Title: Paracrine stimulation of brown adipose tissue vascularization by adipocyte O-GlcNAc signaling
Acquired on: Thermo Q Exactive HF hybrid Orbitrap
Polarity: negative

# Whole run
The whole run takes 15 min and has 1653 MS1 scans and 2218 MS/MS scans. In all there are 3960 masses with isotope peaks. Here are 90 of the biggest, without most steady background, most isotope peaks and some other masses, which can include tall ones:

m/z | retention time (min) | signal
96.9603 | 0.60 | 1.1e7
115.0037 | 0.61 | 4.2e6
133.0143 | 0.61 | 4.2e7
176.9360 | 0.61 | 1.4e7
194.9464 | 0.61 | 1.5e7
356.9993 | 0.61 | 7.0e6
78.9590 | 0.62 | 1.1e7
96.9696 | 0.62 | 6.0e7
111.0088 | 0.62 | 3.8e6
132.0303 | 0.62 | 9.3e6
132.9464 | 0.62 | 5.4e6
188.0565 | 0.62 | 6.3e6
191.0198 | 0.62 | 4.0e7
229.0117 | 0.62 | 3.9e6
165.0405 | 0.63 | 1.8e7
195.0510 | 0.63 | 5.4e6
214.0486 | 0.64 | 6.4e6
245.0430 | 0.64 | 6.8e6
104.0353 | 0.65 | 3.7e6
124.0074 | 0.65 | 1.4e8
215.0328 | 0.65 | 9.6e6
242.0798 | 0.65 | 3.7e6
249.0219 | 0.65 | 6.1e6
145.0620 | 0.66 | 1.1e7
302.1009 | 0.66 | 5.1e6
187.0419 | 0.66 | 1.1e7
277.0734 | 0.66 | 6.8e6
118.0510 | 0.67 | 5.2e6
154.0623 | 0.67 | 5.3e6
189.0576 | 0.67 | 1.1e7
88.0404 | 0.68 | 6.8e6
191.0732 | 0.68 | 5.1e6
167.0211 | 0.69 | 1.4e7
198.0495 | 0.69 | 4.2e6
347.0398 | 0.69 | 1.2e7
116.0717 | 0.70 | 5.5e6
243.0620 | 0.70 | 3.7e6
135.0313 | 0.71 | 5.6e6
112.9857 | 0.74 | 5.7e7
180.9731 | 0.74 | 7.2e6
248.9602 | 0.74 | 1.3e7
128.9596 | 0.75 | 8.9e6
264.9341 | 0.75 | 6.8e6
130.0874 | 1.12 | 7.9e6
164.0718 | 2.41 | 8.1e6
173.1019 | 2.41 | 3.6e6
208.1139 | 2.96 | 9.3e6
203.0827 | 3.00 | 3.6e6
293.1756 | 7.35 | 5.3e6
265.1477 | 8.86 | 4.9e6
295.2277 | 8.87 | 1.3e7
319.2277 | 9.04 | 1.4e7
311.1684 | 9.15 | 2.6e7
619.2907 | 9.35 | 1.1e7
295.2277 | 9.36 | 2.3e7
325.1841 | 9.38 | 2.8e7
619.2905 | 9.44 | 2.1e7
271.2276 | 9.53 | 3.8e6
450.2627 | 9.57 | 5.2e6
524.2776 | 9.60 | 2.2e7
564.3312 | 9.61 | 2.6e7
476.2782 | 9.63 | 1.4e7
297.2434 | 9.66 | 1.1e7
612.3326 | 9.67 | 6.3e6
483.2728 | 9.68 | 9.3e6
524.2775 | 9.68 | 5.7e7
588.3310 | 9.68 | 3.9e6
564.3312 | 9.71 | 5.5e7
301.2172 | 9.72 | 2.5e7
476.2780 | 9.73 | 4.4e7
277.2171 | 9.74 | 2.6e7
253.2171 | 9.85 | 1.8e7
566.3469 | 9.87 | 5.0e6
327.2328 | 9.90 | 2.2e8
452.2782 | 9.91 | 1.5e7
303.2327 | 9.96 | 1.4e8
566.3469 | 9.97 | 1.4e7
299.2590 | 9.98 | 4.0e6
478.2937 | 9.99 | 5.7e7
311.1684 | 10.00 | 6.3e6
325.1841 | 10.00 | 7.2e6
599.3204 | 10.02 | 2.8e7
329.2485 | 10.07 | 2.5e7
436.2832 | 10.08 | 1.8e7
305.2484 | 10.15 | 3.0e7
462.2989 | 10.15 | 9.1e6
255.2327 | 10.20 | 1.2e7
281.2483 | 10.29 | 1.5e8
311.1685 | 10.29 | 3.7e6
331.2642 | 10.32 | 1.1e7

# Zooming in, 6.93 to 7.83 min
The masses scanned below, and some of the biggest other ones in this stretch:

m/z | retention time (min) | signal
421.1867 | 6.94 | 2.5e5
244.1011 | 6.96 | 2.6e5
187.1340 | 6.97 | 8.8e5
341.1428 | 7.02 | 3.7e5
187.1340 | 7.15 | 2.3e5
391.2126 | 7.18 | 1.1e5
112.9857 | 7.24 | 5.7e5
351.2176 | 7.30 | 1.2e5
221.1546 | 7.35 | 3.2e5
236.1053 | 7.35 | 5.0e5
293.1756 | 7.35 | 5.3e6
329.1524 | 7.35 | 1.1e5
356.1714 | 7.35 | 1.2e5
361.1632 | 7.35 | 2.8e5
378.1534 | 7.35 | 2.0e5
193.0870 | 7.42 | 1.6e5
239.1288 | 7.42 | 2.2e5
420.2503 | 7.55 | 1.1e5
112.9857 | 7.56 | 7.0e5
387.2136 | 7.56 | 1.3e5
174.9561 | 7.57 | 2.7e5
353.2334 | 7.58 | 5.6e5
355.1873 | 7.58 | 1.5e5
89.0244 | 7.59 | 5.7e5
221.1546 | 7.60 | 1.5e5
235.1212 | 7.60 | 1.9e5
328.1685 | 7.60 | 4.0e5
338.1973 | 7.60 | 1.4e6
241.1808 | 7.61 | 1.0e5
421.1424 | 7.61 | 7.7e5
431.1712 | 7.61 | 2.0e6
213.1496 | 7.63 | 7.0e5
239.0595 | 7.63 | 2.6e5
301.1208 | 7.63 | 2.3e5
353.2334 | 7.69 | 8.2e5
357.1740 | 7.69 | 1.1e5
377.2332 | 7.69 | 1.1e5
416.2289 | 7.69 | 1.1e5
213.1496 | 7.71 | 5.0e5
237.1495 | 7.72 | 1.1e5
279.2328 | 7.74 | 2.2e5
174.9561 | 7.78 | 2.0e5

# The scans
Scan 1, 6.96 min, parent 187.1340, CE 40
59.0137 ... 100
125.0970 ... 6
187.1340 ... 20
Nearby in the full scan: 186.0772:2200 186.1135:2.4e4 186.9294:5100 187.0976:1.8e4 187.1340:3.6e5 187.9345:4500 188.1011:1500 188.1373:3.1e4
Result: Ion formula C10H19O3-; adduct and structure open. Estimated probability 1.00.
Annotated peaks:
  m/z 187.1340 precursor
  m/z 125.0970 C8H13O-
  m/z 59.0137 C2H3O2-

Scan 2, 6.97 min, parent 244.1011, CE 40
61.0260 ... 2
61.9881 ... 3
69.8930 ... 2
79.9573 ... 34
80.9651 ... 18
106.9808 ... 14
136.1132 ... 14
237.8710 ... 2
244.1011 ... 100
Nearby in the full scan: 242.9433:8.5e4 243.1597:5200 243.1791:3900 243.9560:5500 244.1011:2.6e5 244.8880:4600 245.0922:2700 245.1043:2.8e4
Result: Ion formula probably C11H18NO3S-. Estimated probability 0.64.
Annotated peaks:
  m/z 244.1011 precursor
  m/z 136.1132 C9H14N-
  m/z 106.9808 C2H3O3S-
  m/z 80.9651 HO3S-

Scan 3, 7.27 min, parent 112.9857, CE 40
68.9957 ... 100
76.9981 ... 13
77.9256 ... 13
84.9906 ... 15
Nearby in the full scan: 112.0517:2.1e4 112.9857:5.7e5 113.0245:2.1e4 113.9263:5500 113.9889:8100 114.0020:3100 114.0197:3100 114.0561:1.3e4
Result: Ion C2F3O2-, likely [M-H]- of C2HF3O2; structure open. Estimated probability 0.99. Class: Carboxylic acids and derivatives.
Annotated peaks:
  m/z 84.9906 CF3O-
  m/z 68.9957 CF3-
Candidates for C2HF3O2 [M-H]-, with the chance of each:
  Trifluoroacetic acid, O=C(O)C(F)(F)F: 41%
  2,2-difluoro-2-hydroxyacetyl fluoride, O=C(F)C(O)(F)F: 21%
  other: 38%

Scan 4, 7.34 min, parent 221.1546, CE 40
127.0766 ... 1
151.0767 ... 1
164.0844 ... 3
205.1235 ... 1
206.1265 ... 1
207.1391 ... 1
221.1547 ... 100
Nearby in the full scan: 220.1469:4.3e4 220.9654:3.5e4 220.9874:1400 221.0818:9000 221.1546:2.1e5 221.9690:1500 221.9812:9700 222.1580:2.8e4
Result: Ion formula C14H21O2-; adduct and structure open. Estimated probability 0.90. Class: Benzene and substituted derivatives. Possibly formed in the source.
Annotated peaks:
  m/z 221.1547 precursor
  m/z 207.1391 C13H19O2-
  m/z 205.1235 C13H17O2-
  m/z 164.0844 C10H12O2-•
  m/z 151.0767 C9H11O2-
  m/z 127.0766 C7H11O2-

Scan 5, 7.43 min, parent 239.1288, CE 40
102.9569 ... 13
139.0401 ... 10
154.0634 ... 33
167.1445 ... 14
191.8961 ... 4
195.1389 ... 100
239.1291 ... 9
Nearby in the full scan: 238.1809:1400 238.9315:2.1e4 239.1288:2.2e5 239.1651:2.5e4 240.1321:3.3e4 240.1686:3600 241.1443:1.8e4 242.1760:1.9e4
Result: Ion C13H19O4-, likely [M-H]- of C13H20O4; structure open. Estimated probability 0.97.
Annotated peaks:
  m/z 239.1291 precursor
  m/z 195.1389 C12H19O2-
  m/z 167.1445 C11H19O-
  m/z 154.0634 C8H10O3-•
  m/z 139.0401 C7H7O3-
Candidates for C13H20O4 [M-H]-, with the chance of each:
  CC(C)CC(=O)C1=C(O)C(CC(C)C)OC1=O: 7%
  CC(C)(C)C(=O)C1(O)OC(=O)C=C1C(C)(C)C (in silico): 7%
  other: 86%

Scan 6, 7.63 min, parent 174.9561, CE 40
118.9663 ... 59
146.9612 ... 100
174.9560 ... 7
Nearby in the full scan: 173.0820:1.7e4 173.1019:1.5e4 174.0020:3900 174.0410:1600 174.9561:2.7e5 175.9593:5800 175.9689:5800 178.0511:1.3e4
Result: Likely inorganic or metal-containing ion. This scan alone may not settle the call. Estimated probability 0.75.

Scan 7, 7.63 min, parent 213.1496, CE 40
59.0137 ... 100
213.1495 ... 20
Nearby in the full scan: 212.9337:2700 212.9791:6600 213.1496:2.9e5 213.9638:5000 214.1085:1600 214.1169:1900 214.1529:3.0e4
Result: Ion formula C12H21O3-; adduct and structure open. Estimated probability 0.97.
Annotated peaks:
  m/z 213.1495 precursor
  m/z 59.0137 C2H3O2-

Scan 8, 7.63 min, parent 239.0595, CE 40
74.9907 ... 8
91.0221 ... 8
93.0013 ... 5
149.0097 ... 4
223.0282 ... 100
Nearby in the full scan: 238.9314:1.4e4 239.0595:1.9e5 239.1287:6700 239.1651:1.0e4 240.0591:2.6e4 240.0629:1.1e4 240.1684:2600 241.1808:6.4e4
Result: Formula C8H16O6S ([M-H]-), rings plus double bonds: 1. No structure assigned.
Annotated peaks:
  m/z 223.0282 C7H11O6S-
  m/z 93.0013 C2H5O2S-
  m/z 91.0221 C3H7OS-
  m/z 74.9907 C2H3OS-

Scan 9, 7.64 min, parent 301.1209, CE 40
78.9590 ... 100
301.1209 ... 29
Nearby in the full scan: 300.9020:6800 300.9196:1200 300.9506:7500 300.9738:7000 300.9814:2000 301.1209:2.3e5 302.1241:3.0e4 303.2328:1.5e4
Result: Ion C14H22O5P-, likely [M-H]- of C14H23O5P; structure open. Estimated probability 0.81.
Annotated peaks:
  m/z 301.1209 precursor
  m/z 78.9590 O3P-

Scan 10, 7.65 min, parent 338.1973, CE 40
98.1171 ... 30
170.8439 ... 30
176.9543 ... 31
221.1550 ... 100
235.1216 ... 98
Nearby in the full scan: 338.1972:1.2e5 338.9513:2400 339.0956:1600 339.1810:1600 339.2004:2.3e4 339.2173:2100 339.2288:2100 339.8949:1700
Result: Ion formula probably C18H28NO5-. Estimated probability 0.81.
Annotated peaks:
  m/z 235.1216 C13H17NO3-•
  m/z 221.1550 C14H21O2-

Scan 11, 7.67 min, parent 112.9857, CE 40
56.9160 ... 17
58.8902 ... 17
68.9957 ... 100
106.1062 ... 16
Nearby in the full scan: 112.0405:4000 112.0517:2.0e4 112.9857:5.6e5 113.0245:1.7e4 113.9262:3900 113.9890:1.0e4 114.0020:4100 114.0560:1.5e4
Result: Tentatively Trifluoroacetic acid, O=C(O)C(F)(F)F (C2HF3O2, [M-H]-). Estimated probability 0.60. Class: Carboxylic acids and derivatives.
Annotated peaks:
  m/z 68.9957 CF3-
Candidates for C2HF3O2 [M-H]-, with the chance of each:
  Trifluoroacetic acid, O=C(O)C(F)(F)F: 60%
  2,2-difluoro-2-hydroxyacetyl fluoride, O=C(F)C(O)(F)F: 11%
  difluoromethyl carbonofluoridate, O=C(F)OC(F)F: 4%
  other: 25%

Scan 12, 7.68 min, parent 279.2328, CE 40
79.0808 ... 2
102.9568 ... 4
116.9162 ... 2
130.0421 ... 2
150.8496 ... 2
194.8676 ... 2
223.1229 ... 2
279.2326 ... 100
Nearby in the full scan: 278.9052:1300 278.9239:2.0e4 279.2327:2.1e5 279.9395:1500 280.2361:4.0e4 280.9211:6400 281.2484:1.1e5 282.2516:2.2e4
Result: Ion formula probably C18H31O2-.

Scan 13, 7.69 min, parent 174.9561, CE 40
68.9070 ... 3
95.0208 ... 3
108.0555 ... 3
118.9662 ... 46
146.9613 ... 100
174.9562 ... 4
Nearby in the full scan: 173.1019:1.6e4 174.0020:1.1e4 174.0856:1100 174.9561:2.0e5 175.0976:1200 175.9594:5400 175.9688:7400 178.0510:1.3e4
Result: Likely inorganic or metal-containing ion. Estimated probability 0.65.

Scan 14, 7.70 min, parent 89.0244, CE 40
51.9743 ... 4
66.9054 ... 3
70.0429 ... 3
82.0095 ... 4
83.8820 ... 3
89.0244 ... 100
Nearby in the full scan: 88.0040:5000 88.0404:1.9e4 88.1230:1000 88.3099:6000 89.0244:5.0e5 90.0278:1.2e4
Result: Ion formula probably C3H5O3-.

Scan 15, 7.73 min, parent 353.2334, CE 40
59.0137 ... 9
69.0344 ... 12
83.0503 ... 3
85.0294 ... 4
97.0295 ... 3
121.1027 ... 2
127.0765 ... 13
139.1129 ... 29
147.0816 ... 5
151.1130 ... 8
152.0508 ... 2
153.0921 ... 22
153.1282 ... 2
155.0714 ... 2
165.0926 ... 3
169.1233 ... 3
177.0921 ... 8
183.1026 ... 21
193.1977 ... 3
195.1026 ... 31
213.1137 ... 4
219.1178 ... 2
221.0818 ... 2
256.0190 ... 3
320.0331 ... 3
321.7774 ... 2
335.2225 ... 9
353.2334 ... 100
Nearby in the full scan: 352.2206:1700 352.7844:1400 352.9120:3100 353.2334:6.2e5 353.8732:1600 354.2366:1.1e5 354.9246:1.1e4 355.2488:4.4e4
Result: Likely the lipid FA 20:3;O3 (C20H34O5, [M-H]-). Estimated probability 0.79.
Annotated peaks:
  m/z 353.2334 precursor
  m/z 335.2225 C20H31O4-
  m/z 213.1137 C11H17O4-
  m/z 195.1026 C11H15O3-
  m/z 183.1026 C10H15O3-
  m/z 177.0921 C11H13O2-
  m/z 169.1233 C10H17O2-
  m/z 165.0926 C10H13O2-
  m/z 155.0714 C8H11O3-
  m/z 153.1282 C10H17O-
  m/z 153.0921 C9H13O2-
  m/z 151.1130 C10H15O-
  m/z 147.0816 C10H11O-
  m/z 139.1129 C9H15O-
  m/z 127.0765 C7H11O2-
  m/z 121.1027 C9H13-
  m/z 97.0295 C5H5O2-
  m/z 85.0294 C4H5O2-
  m/z 83.0503 C5H7O-
  m/z 69.0344 C4H5O-
  m/z 59.0137 C2H3O2-

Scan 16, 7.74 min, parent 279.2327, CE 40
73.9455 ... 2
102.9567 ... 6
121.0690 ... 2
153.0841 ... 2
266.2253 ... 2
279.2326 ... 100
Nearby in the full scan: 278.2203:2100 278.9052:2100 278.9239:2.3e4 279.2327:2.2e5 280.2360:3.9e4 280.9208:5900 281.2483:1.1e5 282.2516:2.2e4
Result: Ion formula probably C18H31O2-.

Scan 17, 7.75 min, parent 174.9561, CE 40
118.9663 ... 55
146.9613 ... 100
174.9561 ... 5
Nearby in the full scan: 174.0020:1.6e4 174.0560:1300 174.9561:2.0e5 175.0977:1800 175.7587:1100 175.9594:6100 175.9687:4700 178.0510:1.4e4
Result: Likely inorganic or metal-containing ion. Estimated probability 0.65.

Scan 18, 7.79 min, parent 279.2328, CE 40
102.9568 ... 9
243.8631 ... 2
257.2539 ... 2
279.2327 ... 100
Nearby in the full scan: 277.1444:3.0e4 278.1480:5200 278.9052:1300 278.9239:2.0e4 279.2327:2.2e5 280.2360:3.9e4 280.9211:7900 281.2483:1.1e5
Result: Ion formula probably C18H31O2-.

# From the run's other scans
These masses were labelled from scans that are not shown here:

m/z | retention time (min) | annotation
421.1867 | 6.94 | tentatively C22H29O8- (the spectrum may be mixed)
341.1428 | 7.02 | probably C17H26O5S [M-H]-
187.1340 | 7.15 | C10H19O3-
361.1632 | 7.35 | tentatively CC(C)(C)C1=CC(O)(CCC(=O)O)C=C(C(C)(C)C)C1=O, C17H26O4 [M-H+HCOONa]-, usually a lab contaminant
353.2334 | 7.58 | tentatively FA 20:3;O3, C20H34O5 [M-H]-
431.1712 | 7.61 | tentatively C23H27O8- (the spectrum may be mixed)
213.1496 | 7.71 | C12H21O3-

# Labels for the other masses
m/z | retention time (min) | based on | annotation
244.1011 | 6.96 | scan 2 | tentatively C11H18NO3S-
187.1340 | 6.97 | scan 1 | C10H19O3-
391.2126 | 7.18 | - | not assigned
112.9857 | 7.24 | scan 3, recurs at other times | probably C2HF3O2 [M-H]- (perhaps background, or a peak's tail)
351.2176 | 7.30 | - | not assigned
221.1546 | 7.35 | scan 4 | C14H21O2-
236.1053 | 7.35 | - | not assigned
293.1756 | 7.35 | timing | probably [M-H]- of the molecule that gives 361.1632 (tentatively CC(C)(C)C1=CC(O)(CCC(=O)O)C=C(C(C)(C)C)C1=O), usually a lab contaminant
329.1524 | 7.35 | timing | probably [M+Cl]- of the molecule that gives 361.1632 (tentatively CC(C)(C)C1=CC(O)(CCC(=O)O)C=C(C(C)(C)C)C1=O), usually a lab contaminant
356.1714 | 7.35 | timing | probably [M+NO3]- of the molecule that gives 361.1632 (tentatively CC(C)(C)C1=CC(O)(CCC(=O)O)C=C(C(C)(C)C)C1=O), usually a lab contaminant
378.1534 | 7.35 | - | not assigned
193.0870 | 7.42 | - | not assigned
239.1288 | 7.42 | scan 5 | probably C13H20O4 [M-H]-
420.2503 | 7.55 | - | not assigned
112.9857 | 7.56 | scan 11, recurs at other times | tentatively Trifluoroacetic acid, C2HF3O2 [M-H]-, usually a lab contaminant (perhaps background, or a peak's tail)
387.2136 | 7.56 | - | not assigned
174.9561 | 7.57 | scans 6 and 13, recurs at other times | probably an inorganic or metal-containing ion (perhaps background, or a peak's tail)
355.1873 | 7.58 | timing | probably [M+NO3]- of the molecule that gives 338.1973 (tentatively C17H27NO3)
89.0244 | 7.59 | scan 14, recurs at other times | tentatively C3H5O3- (perhaps background, or a peak's tail)
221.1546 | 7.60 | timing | probably an in-source fragment of the molecule that gives 338.1973 (tentatively C17H27NO3)
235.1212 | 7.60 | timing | probably an in-source fragment of the molecule that gives 338.1973 (tentatively C17H27NO3)
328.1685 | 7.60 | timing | probably [M+Cl]- of the molecule that gives 338.1973 (tentatively C17H27NO3)
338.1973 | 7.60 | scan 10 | tentatively C18H28NO5-, which with 328.1685, 355.1873, 221.1546 and 235.1212 fits [M+HCOO]- of C17H27NO3
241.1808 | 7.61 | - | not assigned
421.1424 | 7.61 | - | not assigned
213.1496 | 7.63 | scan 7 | C12H21O3-
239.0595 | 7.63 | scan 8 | probably C8H16O6S [M-H]-
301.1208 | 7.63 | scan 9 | probably C14H23O5P [M-H]-
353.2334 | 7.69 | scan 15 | likely FA 20:3;O3, C20H34O5 [M-H]-
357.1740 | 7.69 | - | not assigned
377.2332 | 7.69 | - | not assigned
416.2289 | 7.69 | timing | probably [M+NO3]- of the molecule that gives 353.2334 (likely FA 20:3;O3)
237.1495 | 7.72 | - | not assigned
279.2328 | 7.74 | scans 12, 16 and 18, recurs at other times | tentatively C18H31O2- (perhaps background, or a peak's tail)
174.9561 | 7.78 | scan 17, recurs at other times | probably an inorganic or metal-containing ion (perhaps background, or a peak's tail)

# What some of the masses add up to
- At 7.35 min, 4 masses probably come from one molecule, tentatively CC(C)(C)C1=CC(O)(CCC(=O)O)C=C(C(C)(C)C)C1=O (C17H26O4), usually a lab contaminant: 361.1632 [M-H+HCOONa]-, 293.1756 [M-H]-, 329.1524 [M+Cl]- and 356.1714 [M+NO3]-.
- At 7.60 min, 5 masses probably come from one molecule, C17H27NO3: 338.1973 [M+HCOO]-, 328.1685 [M+Cl]-, 355.1873 [M+NO3]-, 221.1546 fragment and 235.1212 fragment.
- At 7.69 min, 2 masses probably come from one molecule, likely FA 20:3;O3 (C20H34O5): 353.2334 [M-H]- and 416.2289 [M+NO3]-.